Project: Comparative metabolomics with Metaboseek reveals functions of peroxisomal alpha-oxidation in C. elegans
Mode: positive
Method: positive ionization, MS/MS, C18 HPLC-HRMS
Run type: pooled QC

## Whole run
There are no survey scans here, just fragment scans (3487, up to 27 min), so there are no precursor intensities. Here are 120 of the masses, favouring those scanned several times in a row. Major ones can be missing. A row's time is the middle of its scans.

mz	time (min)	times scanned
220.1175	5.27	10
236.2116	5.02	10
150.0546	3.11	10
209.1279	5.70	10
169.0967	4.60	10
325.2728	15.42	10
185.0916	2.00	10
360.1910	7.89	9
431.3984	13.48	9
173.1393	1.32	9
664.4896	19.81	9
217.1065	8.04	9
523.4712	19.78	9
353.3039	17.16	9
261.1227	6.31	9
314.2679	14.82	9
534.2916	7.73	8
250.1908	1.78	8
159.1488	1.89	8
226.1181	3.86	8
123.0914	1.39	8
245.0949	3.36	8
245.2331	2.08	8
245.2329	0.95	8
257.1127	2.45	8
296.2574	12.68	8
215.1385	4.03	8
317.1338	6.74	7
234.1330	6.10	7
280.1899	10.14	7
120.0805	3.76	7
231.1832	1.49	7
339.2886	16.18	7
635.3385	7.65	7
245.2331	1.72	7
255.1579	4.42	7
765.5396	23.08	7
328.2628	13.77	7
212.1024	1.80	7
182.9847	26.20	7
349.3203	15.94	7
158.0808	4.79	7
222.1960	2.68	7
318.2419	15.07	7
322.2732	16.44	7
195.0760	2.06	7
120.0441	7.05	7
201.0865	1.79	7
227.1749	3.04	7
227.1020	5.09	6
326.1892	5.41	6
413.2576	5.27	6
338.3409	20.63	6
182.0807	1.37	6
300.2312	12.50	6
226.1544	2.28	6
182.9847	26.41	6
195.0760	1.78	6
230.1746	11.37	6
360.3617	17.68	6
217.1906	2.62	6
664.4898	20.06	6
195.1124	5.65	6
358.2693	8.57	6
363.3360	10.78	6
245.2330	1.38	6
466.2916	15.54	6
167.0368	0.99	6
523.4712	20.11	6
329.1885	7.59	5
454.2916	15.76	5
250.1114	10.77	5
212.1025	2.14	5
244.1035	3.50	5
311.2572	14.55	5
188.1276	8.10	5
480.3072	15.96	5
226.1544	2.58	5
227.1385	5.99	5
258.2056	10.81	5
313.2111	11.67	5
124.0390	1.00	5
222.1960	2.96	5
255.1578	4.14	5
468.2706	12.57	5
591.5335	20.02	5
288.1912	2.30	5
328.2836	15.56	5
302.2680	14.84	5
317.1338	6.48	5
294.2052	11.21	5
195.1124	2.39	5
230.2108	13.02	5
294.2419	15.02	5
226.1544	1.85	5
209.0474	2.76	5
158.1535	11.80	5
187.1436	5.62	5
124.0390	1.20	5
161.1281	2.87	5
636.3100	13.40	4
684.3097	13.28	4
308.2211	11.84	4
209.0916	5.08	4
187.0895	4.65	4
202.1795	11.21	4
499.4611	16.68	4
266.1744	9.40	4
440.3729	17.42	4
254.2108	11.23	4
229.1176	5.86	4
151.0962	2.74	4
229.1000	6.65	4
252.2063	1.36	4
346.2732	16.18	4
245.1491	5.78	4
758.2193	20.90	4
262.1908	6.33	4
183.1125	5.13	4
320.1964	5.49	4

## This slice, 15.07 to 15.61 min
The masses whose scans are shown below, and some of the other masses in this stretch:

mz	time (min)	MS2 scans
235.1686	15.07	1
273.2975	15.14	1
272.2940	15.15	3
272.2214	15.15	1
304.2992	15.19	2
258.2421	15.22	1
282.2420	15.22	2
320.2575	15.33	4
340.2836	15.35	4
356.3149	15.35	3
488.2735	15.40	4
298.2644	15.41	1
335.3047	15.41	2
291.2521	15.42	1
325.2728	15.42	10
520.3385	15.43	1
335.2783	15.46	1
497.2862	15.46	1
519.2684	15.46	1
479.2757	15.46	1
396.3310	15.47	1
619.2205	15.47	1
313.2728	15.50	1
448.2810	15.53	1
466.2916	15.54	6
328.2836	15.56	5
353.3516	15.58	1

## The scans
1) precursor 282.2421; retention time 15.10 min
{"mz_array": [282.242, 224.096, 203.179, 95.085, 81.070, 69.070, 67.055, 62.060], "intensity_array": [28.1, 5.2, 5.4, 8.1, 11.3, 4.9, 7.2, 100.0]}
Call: Level 3: NAE 15:2 | C17H31NO2 | [M+H]+. The chain is known only by its carbons and double bonds.
Peak formulas, by exact mass: 282.242: C17H32NO2+ precursor; 203.179: C15H23+; 95.085: C7H11+ loss of C10H21NO2; 81.070: C6H9+; 69.070: C5H9+; 67.055: C5H7+; 62.060: C2H8NO+

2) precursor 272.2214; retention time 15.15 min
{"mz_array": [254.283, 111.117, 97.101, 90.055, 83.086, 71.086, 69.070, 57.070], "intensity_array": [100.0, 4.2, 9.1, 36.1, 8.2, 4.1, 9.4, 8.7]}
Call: Ion C15H30NO3+, likely [M+H]+ of C15H29NO3; structure open. Much of the strong signal is not assigned to this ion.

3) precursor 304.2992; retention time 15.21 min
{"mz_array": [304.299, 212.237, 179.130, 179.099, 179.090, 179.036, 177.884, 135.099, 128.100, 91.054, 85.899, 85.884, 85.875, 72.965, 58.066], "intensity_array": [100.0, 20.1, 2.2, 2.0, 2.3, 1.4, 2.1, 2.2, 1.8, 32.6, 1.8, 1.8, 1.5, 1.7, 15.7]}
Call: [M]+ of C21H38N; a weak lead is Benzododecinium, CCCCCCCCCCCC[N+](C)(C)Cc1ccccc1 or something close to it. The call may need more than this one scan. Estimated probability 0.60.
Peak formulas, by exact mass: 304.299: C21H38N+ precursor; 212.237: C14H30N+ loss of C7H8; 91.054: C7H7+; 58.066: C3H8N+

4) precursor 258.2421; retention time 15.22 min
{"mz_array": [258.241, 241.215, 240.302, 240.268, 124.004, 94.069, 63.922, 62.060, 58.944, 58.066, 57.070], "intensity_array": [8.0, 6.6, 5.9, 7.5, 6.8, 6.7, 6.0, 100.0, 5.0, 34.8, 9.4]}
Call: Lipid: NAE 13:0 (C15H31NO2, [M+H]+).
Peak formulas, by exact mass: 258.241: C15H32NO2+ precursor; 241.215: C15H29O2+ loss of NH3; 62.060: C2H8NO+ loss of C13H24O; 58.066: C3H8N+; 57.070: C4H9+

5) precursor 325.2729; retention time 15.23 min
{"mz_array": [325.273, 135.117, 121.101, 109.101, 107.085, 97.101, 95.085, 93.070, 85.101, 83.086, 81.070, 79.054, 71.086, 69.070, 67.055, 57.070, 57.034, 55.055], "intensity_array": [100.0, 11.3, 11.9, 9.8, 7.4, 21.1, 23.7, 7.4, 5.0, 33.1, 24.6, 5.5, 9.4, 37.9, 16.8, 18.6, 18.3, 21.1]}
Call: The ion is C20H37O3+. Estimated probability 1.00. Likely class: Glycerolipids.
Peak formulas, by exact mass: 325.273: C20H37O3+ precursor; 135.117: C10H15+ loss of C10H22O3; 121.101: C9H13+; 109.101: C8H13+; 107.085: C8H11+; 97.101: C7H13+; 95.085: C7H11+; 93.070: C7H9+; 85.101: C6H13+; 83.086: C6H11+; 81.070: C6H9+; 79.054: C6H7+; 71.086: C5H11+; 69.070: C5H9+; 67.055: C5H7+; 57.070: C4H9+; 57.034: C3H5O+; 55.055: C4H7+

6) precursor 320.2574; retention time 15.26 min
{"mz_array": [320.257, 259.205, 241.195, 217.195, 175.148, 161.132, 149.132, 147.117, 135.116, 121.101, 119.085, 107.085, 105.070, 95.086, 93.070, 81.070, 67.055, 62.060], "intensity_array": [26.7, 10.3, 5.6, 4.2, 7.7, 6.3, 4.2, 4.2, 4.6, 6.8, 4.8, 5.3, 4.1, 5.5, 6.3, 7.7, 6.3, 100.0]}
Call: Level 3: NAE 18:4 | C20H33NO2 | [M+H]+. Double-bond position and branching are not determined.
Peak formulas, by exact mass: 320.257: C20H34NO2+ precursor; 259.205: C18H27O+ loss of C2H7NO; 241.195: C18H25+; 217.195: C16H25+ loss of C4H9NO2; 175.148: C13H19+ loss of C7H15NO2; 161.132: C12H17+ loss of C8H17NO2; 149.132: C11H17+ loss of C9H17NO2; 147.117: C11H15+ loss of C9H19NO2; 135.116: C10H15+ loss of C10H19NO2; 121.101: C9H13+ loss of C11H21NO2; 119.085: C9H11+; 107.085: C8H11+; 105.070: C8H9+; 95.086: C7H11+; 93.070: C7H9+; 81.070: C6H9+; 67.055: C5H7+; 62.060: C2H8NO+

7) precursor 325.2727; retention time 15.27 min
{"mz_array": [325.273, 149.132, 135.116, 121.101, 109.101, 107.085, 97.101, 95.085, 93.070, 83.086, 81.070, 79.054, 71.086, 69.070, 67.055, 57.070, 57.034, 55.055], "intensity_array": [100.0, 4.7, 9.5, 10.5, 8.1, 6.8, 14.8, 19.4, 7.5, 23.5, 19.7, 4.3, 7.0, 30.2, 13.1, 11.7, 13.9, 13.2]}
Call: The ion is C20H37O3+. Estimated probability 1.00. Likely class: Glycerolipids.
Peak formulas, by exact mass: 325.273: C20H37O3+ precursor; 149.132: C11H17+ loss of C9H20O3; 135.116: C10H15+ loss of C10H22O3; 121.101: C9H13+; 109.101: C8H13+; 107.085: C8H11+; 97.101: C7H13+; 95.085: C7H11+; 93.070: C7H9+; 83.086: C6H11+; 81.070: C6H9+; 79.054: C6H7+; 71.086: C5H11+; 69.070: C5H9+; 67.055: C5H7+; 57.070: C4H9+; 57.034: C3H5O+; 55.055: C4H7+

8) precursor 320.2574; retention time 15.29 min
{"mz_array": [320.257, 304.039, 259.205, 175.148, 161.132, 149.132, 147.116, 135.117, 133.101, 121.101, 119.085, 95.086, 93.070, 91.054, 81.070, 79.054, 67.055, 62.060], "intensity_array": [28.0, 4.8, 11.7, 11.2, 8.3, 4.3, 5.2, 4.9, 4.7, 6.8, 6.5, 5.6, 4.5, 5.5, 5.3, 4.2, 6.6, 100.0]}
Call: Lipid: NAE 18:4 (C20H33NO2, [M+H]+).
Peak formulas, by exact mass: 320.257: C20H34NO2+ precursor; 259.205: C18H27O+ loss of C2H7NO; 175.148: C13H19+ loss of C7H15NO2; 161.132: C12H17+ loss of C8H17NO2; 149.132: C11H17+ loss of C9H17NO2; 147.116: C11H15+ loss of C9H19NO2; 135.117: C10H15+ loss of C10H19NO2; 133.101: C10H13+ loss of C10H21NO2; 121.101: C9H13+ loss of C11H21NO2; 119.085: C9H11+; 95.086: C7H11+; 93.070: C7H9+; 91.054: C7H7+; 81.070: C6H9+; 79.054: C6H7+; 67.055: C5H7+; 62.060: C2H8NO+

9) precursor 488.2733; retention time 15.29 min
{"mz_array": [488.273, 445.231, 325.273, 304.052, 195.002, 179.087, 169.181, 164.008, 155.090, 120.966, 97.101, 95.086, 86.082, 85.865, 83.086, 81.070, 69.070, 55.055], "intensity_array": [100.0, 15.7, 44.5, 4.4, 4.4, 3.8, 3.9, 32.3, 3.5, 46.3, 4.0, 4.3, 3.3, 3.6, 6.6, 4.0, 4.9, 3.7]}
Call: The ion is C22H44NNaO7P+. Estimated probability 0.98.
Peak formulas, by exact mass: 488.273: C22H44NNaO7P+ precursor; 445.231: C20H39NaO7P+ loss of C2H5N; 325.273: C20H37O3+ loss of C2H7NNaO4P; 195.002: C3H9NaO6P+; 164.008: C2H8NNaO4P+; 97.101: C7H13+; 95.086: C7H11+; 83.086: C6H11+; 81.070: C6H9+; 69.070: C5H9+; 55.055: C4H7+

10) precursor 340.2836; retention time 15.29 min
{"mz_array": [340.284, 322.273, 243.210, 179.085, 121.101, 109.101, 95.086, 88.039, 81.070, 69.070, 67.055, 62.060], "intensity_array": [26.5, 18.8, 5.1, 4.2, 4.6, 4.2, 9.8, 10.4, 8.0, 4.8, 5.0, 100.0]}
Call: Tentatively the lipid NAE 18:1;O2 (C20H39NO4, [M+H-H2O]+). Estimated probability 0.60.
Peak formulas, by exact mass: 340.284: C20H38NO3+ precursor; 322.273: C20H36NO2+ loss of H2O; 243.210: C18H27+; 121.101: C9H13+; 109.101: C8H13+; 95.086: C7H11+; 88.039: C3H6NO2+; 81.070: C6H9+; 69.070: C5H9+; 67.055: C5H7+; 62.060: C2H8NO+

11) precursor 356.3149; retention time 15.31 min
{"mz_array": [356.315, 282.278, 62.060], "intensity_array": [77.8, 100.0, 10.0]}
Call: The ion is C21H42NO3+. Estimated probability 0.93.
Peak formulas, by exact mass: 356.315: C21H42NO3+ precursor; 282.278: C18H36NO+ loss of C3H6O2; 62.060: C2H8NO+

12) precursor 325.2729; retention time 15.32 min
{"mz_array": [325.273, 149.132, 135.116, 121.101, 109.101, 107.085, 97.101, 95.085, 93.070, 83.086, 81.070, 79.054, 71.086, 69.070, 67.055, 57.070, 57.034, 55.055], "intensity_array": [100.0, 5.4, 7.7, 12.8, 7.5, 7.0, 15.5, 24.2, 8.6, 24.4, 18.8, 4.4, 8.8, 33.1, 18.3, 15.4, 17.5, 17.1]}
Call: The ion is C20H37O3+. Estimated probability 1.00. Likely class: Glycerolipids.
Peak formulas, by exact mass: 325.273: C20H37O3+ precursor; 149.132: C11H17+ loss of C9H20O3; 135.116: C10H15+ loss of C10H22O3; 121.101: C9H13+; 109.101: C8H13+; 107.085: C8H11+; 97.101: C7H13+; 95.085: C7H11+; 93.070: C7H9+; 83.086: C6H11+; 81.070: C6H9+; 79.054: C6H7+; 71.086: C5H11+; 69.070: C5H9+; 67.055: C5H7+; 57.070: C4H9+; 57.034: C3H5O+; 55.055: C4H7+

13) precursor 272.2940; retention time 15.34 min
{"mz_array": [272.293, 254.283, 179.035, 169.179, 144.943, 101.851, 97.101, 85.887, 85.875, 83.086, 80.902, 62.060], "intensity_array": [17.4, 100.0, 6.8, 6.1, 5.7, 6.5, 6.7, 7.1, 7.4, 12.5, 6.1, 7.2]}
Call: Tentatively the lipid SPB 17:0;O (C17H37NO, [M+H]+). Estimated probability 0.75.
Peak formulas, by exact mass: 272.293: C17H38NO+ precursor; 254.283: C17H36N+ loss of H2O; 97.101: C7H13+; 83.086: C6H11+; 62.060: C2H8NO+

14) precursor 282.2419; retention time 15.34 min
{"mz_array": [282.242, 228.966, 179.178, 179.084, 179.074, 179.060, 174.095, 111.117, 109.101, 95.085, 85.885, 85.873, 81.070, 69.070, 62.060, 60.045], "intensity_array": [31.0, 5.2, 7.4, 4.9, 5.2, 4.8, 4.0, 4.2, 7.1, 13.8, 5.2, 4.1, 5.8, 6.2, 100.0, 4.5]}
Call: NAE 15:2, C17H31NO2, [M+H]+; N-acylethanolamine by its class-specific fragments.
Peak formulas, by exact mass: 282.242: C17H32NO2+ precursor; 179.178: C13H23+ loss of C4H9NO2; 111.117: C8H15+ loss of C9H17NO2; 109.101: C8H13+ loss of C9H19NO2; 95.085: C7H11+ loss of C10H21NO2; 81.070: C6H9+; 69.070: C5H9+; 62.060: C2H8NO+; 60.045: C2H6NO+

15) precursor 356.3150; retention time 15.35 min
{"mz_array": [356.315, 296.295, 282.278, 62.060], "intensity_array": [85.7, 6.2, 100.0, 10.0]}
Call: The ion is C21H42NO3+. Estimated probability 0.99.
Peak formulas, by exact mass: 356.315: C21H42NO3+ precursor; 296.295: C19H38NO+ loss of C2H4O2; 282.278: C18H36NO+ loss of C3H6O2; 62.060: C2H8NO+

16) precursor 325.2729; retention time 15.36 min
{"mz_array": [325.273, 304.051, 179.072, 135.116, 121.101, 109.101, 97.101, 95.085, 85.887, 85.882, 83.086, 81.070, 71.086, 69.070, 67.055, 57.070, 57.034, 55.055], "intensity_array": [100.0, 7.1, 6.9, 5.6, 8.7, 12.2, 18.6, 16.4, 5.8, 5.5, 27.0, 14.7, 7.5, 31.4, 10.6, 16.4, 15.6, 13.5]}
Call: The ion is C20H37O3+. Estimated probability 1.00. Likely class: Glycerolipids. May be an in-source fragment.
Peak formulas, by exact mass: 325.273: C20H37O3+ precursor; 135.116: C10H15+ loss of C10H22O3; 121.101: C9H13+; 109.101: C8H13+; 97.101: C7H13+; 95.085: C7H11+; 83.086: C6H11+; 81.070: C6H9+; 71.086: C5H11+; 69.070: C5H9+; 67.055: C5H7+; 57.070: C4H9+; 57.034: C3H5O+; 55.055: C4H7+

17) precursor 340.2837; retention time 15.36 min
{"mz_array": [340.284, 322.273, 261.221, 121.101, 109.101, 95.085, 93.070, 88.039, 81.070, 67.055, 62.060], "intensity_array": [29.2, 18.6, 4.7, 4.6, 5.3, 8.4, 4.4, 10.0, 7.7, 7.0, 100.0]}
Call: Tentatively the lipid NAE 18:1;O2 (C20H39NO4, [M+H-H2O]+). Estimated probability 0.61.
Peak formulas, by exact mass: 340.284: C20H38NO3+ precursor; 322.273: C20H36NO2+ loss of H2O; 261.221: C18H29O+; 121.101: C9H13+; 109.101: C8H13+; 95.085: C7H11+; 93.070: C7H9+; 88.039: C3H6NO2+; 81.070: C6H9+; 67.055: C5H7+; 62.060: C2H8NO+

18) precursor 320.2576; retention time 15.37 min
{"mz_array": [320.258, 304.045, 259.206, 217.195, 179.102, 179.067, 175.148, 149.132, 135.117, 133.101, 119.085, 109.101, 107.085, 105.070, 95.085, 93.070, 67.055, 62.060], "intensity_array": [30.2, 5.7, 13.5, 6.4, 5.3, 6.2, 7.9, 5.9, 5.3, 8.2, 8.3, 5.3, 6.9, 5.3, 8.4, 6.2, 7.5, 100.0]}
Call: NAE 18:4, C20H33NO2, [M+H]+; N-acylethanolamine by its class-specific fragments. The chain is known only by its carbons and double bonds.
Peak formulas, by exact mass: 320.258: C20H34NO2+ precursor; 259.206: C18H27O+ loss of C2H7NO; 217.195: C16H25+ loss of C4H9NO2; 175.148: C13H19+ loss of C7H15NO2; 149.132: C11H17+ loss of C9H17NO2; 135.117: C10H15+ loss of C10H19NO2; 133.101: C10H13+ loss of C10H21NO2; 119.085: C9H11+; 109.101: C8H13+; 107.085: C8H11+; 105.070: C8H9+; 95.085: C7H11+; 93.070: C7H9+; 67.055: C5H7+; 62.060: C2H8NO+

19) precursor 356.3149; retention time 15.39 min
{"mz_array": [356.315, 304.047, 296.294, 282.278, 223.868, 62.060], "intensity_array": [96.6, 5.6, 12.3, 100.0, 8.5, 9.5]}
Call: The ion is C21H42NO3+. A better scan would help confirm this. Estimated probability 0.91.
Peak formulas, by exact mass: 356.315: C21H42NO3+ precursor; 296.294: C19H38NO+ loss of C2H4O2; 282.278: C18H36NO+ loss of C3H6O2; 62.060: C2H8NO+

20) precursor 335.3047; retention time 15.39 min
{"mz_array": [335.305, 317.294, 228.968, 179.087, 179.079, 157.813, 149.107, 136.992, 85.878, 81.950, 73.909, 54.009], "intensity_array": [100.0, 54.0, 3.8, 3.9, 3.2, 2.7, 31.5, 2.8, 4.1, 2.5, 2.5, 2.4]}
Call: Ion formula probably C21H39N2O+. Estimated probability 0.86.
Peak formulas, by exact mass: 335.305: C21H39N2O+ precursor; 317.294: C21H37N2+ loss of H2O; 149.107: C9H13N2+ loss of C12H26O
Structure candidates for C21H38N2O [M+H]+, most likely first: 1-(1H-imidazol-5-yl)-2-tetradecylcyclobutan-1-ol, CCCCCCCCCCCCCCC1CCC1(O)c1cnc[nH]1 (0.04); 1-(1H-imidazol-2-yl)-2-tetradecylcyclobutan-1-ol, CCCCCCCCCCCCCCC1CCC1(O)c1ncc[nH]1 (0.04); CCCCCCCCn1ccc(=NCC(O)CCCCCC)cc1 (in silico) (0.03); something else (0.89)

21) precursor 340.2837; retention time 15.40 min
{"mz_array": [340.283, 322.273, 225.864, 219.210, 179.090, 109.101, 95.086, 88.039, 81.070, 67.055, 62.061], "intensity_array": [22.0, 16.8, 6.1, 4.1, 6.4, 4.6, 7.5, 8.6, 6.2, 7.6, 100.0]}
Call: Tentatively the lipid NAE 18:1;O2 (C20H39NO4, [M+H-H2O]+). Estimated probability 0.59.
Peak formulas, by exact mass: 340.283: C20H38NO3+ precursor; 322.273: C20H36NO2+ loss of H2O; 219.210: C16H27+ loss of C4H11NO3; 109.101: C8H13+; 95.086: C7H11+; 88.039: C3H6NO2+; 81.070: C6H9+; 67.055: C5H7+; 62.061: C2H8NO+

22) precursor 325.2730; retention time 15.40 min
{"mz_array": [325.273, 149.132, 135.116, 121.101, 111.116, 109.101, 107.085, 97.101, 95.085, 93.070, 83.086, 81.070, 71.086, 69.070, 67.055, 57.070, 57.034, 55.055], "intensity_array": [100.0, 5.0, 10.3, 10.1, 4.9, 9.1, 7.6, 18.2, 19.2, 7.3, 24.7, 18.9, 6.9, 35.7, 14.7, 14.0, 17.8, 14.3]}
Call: The ion is C20H37O3+. Estimated probability 1.00. Likely class: Glycerolipids. May be an in-source fragment.
Peak formulas, by exact mass: 325.273: C20H37O3+ precursor; 149.132: C11H17+ loss of C9H20O3; 135.116: C10H15+ loss of C10H22O3; 121.101: C9H13+; 111.116: C8H15+; 109.101: C8H13+; 107.085: C8H11+; 97.101: C7H13+; 95.085: C7H11+; 93.070: C7H9+; 83.086: C6H11+; 81.070: C6H9+; 71.086: C5H11+; 69.070: C5H9+; 67.055: C5H7+; 57.070: C4H9+; 57.034: C3H5O+; 55.055: C4H7+

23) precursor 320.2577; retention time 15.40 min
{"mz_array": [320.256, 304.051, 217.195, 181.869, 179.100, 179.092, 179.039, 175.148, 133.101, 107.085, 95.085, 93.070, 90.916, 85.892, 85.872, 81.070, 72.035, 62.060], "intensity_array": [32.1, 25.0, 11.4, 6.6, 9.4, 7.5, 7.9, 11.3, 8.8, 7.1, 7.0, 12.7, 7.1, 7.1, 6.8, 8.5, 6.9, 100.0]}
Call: [M+H]+ of NAE 18:4, C20H33NO2 (rule-based lipid annotation). The chain is known only by its carbons and double bonds.
Peak formulas, by exact mass: 320.256: C20H34NO2+ precursor; 217.195: C16H25+ loss of C4H9NO2; 175.148: C13H19+ loss of C7H15NO2; 133.101: C10H13+ loss of C10H21NO2; 107.085: C8H11+; 95.085: C7H11+; 93.070: C7H9+; 81.070: C6H9+; 62.060: C2H8NO+

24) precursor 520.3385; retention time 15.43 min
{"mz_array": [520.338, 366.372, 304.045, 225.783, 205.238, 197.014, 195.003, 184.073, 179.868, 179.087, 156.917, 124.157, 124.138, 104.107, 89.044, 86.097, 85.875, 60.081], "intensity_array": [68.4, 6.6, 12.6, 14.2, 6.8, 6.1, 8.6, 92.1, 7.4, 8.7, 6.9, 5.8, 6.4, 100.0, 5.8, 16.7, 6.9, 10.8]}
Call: lysophosphatidylcholine; LPC 18:2; C26H50NO7P; [M+H]+.
Peak formulas, by exact mass: 520.338: C26H51NO7P+ precursor; 366.372: C24H48NO+ loss of C2H3O6P; 184.073: C5H15NO4P+; 104.107: C5H14NO+; 86.097: C5H12N+; 60.081: C3H10N+

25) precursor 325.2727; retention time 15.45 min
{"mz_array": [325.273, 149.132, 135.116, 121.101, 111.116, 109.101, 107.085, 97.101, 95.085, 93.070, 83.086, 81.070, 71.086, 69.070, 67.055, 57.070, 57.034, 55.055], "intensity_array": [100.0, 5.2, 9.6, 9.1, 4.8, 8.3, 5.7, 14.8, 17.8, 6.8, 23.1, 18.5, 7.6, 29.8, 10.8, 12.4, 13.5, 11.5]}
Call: The ion is C20H37O3+. Estimated probability 1.00. Likely class: Glycerolipids. May be an in-source fragment.
Peak formulas, by exact mass: 325.273: C20H37O3+ precursor; 149.132: C11H17+ loss of C9H20O3; 135.116: C10H15+ loss of C10H22O3; 121.101: C9H13+; 111.116: C8H15+; 109.101: C8H13+; 107.085: C8H11+; 97.101: C7H13+; 95.085: C7H11+; 93.070: C7H9+; 83.086: C6H11+; 81.070: C6H9+; 71.086: C5H11+; 69.070: C5H9+; 67.055: C5H7+; 57.070: C4H9+; 57.034: C3H5O+; 55.055: C4H7+

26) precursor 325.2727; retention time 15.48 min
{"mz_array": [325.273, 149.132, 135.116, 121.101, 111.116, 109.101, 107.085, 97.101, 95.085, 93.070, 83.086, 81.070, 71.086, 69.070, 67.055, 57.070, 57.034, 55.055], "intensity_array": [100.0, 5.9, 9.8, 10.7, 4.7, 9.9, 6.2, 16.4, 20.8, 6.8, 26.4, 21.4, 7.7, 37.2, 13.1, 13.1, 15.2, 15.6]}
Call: The ion is C20H37O3+. Estimated probability 1.00. Likely class: Glycerolipids. May be an in-source fragment.
Peak formulas, by exact mass: 325.273: C20H37O3+ precursor; 149.132: C11H17+ loss of C9H20O3; 135.116: C10H15+ loss of C10H22O3; 121.101: C9H13+; 111.116: C8H15+; 109.101: C8H13+; 107.085: C8H11+; 97.101: C7H13+; 95.085: C7H11+; 93.070: C7H9+; 83.086: C6H11+; 81.070: C6H9+; 71.086: C5H11+; 69.070: C5H9+; 67.055: C5H7+; 57.070: C4H9+; 57.034: C3H5O+; 55.055: C4H7+

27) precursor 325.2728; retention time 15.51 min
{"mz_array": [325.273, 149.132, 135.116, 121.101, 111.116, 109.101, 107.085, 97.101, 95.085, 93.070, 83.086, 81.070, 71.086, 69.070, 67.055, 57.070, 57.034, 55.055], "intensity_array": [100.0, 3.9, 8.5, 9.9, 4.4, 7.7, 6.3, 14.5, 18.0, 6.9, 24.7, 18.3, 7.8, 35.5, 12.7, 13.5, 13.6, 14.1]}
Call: The ion is C20H37O3+. Estimated probability 1.00. Likely class: Glycerolipids. May be an in-source fragment.
Peak formulas, by exact mass: 325.273: C20H37O3+ precursor; 149.132: C11H17+ loss of C9H20O3; 135.116: C10H15+ loss of C10H22O3; 121.101: C9H13+; 111.116: C8H15+; 109.101: C8H13+; 107.085: C8H11+; 97.101: C7H13+; 95.085: C7H11+; 93.070: C7H9+; 83.086: C6H11+; 81.070: C6H9+; 71.086: C5H11+; 69.070: C5H9+; 67.055: C5H7+; 57.070: C4H9+; 57.034: C3H5O+; 55.055: C4H7+

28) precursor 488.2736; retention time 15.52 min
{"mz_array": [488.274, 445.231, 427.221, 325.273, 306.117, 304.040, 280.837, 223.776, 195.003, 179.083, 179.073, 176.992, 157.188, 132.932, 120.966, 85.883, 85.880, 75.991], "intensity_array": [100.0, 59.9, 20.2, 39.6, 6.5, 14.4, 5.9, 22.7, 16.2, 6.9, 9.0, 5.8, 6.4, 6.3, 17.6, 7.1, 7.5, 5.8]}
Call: Ion C22H44NNaO7P+, likely [M+Na]+ of C22H44NO7P; structure open. Estimated probability 0.93. Likely class: Glycerophospholipids.
Peak formulas, by exact mass: 488.274: C22H44NNaO7P+ precursor; 445.231: C20H39NaO7P+ loss of C2H5N; 427.221: C20H37NaO6P+ loss of C2H7NO; 325.273: C20H37O3+ loss of C2H7NNaO4P; 195.003: C3H9NaO6P+; 179.073: C13H9N+•; 176.992: C3H7NaO5P+

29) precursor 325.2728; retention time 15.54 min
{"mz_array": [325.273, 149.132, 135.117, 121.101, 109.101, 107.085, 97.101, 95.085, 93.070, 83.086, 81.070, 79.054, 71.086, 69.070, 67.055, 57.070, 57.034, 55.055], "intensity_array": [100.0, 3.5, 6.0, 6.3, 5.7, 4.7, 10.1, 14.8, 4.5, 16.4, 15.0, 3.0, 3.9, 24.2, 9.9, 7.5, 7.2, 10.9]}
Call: The ion is C20H37O3+. Estimated probability 1.00. Likely class: Glycerolipids. May be an in-source fragment.
Peak formulas, by exact mass: 325.273: C20H37O3+ precursor; 149.132: C11H17+ loss of C9H20O3; 135.117: C10H15+ loss of C10H22O3; 121.101: C9H13+; 109.101: C8H13+; 107.085: C8H11+; 97.101: C7H13+; 95.085: C7H11+; 93.070: C7H9+; 83.086: C6H11+; 81.070: C6H9+; 79.054: C6H7+; 71.086: C5H11+; 69.070: C5H9+; 67.055: C5H7+; 57.070: C4H9+; 57.034: C3H5O+; 55.055: C4H7+

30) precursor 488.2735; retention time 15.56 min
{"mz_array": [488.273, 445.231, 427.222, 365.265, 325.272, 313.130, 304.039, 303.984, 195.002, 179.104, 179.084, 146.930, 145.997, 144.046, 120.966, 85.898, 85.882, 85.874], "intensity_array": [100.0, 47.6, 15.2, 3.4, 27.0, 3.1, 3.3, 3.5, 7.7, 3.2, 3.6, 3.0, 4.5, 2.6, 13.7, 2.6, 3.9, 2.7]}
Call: Ion C22H44NNaO7P+, likely [M+Na]+ of C22H44NO7P; structure open. Estimated probability 0.96. Likely class: Glycerophospholipids.
Peak formulas, by exact mass: 488.273: C22H44NNaO7P+ precursor; 445.231: C20H39NaO7P+ loss of C2H5N; 427.222: C20H37NaO6P+ loss of C2H7NO; 365.265: C20H38NaO4+ loss of C2H6NO3P; 325.272: C20H37O3+ loss of C2H7NNaO4P; 195.002: C3H9NaO6P+; 179.104: C9H16NaO2+; 145.997: C2H6NNaO3P+

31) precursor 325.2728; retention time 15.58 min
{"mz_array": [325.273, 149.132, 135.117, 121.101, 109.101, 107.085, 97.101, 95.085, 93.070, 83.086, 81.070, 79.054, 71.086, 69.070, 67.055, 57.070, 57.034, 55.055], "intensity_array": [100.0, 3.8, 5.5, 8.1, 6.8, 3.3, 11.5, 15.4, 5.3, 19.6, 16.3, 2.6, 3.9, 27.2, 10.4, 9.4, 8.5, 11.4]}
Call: The ion is C20H37O3+. Estimated probability 1.00. Likely class: Glycerolipids. May be an in-source fragment.
Peak formulas, by exact mass: 325.273: C20H37O3+ precursor; 149.132: C11H17+ loss of C9H20O3; 135.117: C10H15+ loss of C10H22O3; 121.101: C9H13+; 109.101: C8H13+; 107.085: C8H11+; 97.101: C7H13+; 95.085: C7H11+; 93.070: C7H9+; 83.086: C6H11+; 81.070: C6H9+; 79.054: C6H7+; 71.086: C5H11+; 69.070: C5H9+; 67.055: C5H7+; 57.070: C4H9+; 57.034: C3H5O+; 55.055: C4H7+

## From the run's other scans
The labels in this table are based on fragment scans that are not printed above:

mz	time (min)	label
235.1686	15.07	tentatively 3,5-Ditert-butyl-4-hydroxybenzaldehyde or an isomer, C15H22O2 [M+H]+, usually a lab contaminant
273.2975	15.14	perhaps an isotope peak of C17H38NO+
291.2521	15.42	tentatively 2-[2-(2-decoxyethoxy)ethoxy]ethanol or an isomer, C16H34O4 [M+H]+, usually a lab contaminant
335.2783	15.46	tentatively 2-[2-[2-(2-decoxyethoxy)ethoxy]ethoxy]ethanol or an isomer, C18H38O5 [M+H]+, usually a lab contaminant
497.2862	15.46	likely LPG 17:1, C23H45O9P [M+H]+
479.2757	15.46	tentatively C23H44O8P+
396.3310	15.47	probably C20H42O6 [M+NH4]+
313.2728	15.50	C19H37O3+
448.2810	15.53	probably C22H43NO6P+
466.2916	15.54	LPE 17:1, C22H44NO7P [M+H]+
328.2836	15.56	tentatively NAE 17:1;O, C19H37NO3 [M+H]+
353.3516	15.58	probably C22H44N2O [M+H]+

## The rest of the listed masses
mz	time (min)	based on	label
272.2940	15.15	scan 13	tentatively SPB 17:0;O, C17H37NO [M+H]+
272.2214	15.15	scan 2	probably C15H29NO3 [M+H]+ (the spectrum may be mixed)
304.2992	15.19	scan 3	tentatively Benzododecinium or an isomer, C21H38N [M]+, usually a lab contaminant
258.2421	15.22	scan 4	NAE 13:0, C15H31NO2 [M+H]+
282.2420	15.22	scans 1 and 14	NAE 15:2, C17H31NO2 [M+H]+
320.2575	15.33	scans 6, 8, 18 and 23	NAE 18:4, C20H33NO2 [M+H]+
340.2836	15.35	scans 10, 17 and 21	tentatively NAE 18:1;O2, C20H39NO4 [M+H-H2O]+
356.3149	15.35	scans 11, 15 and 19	C21H42NO3+
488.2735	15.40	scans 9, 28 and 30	probably C22H44NO7P [M+Na]+
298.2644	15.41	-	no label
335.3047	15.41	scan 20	tentatively C21H39N2O+
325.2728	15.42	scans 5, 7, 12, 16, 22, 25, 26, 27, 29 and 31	C20H37O3+
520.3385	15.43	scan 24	LPC 18:2, C26H50NO7P [M+H]+
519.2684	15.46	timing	probably [M+Na]+ of the molecule that gives 497.2862 (likely LPG 17:1)
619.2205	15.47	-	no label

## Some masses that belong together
- At 15.46 min, 2 masses probably come from one molecule, likely LPG 17:1 (C23H45O9P): 497.2862 [M+H]+ and 519.2684 [M+Na]+.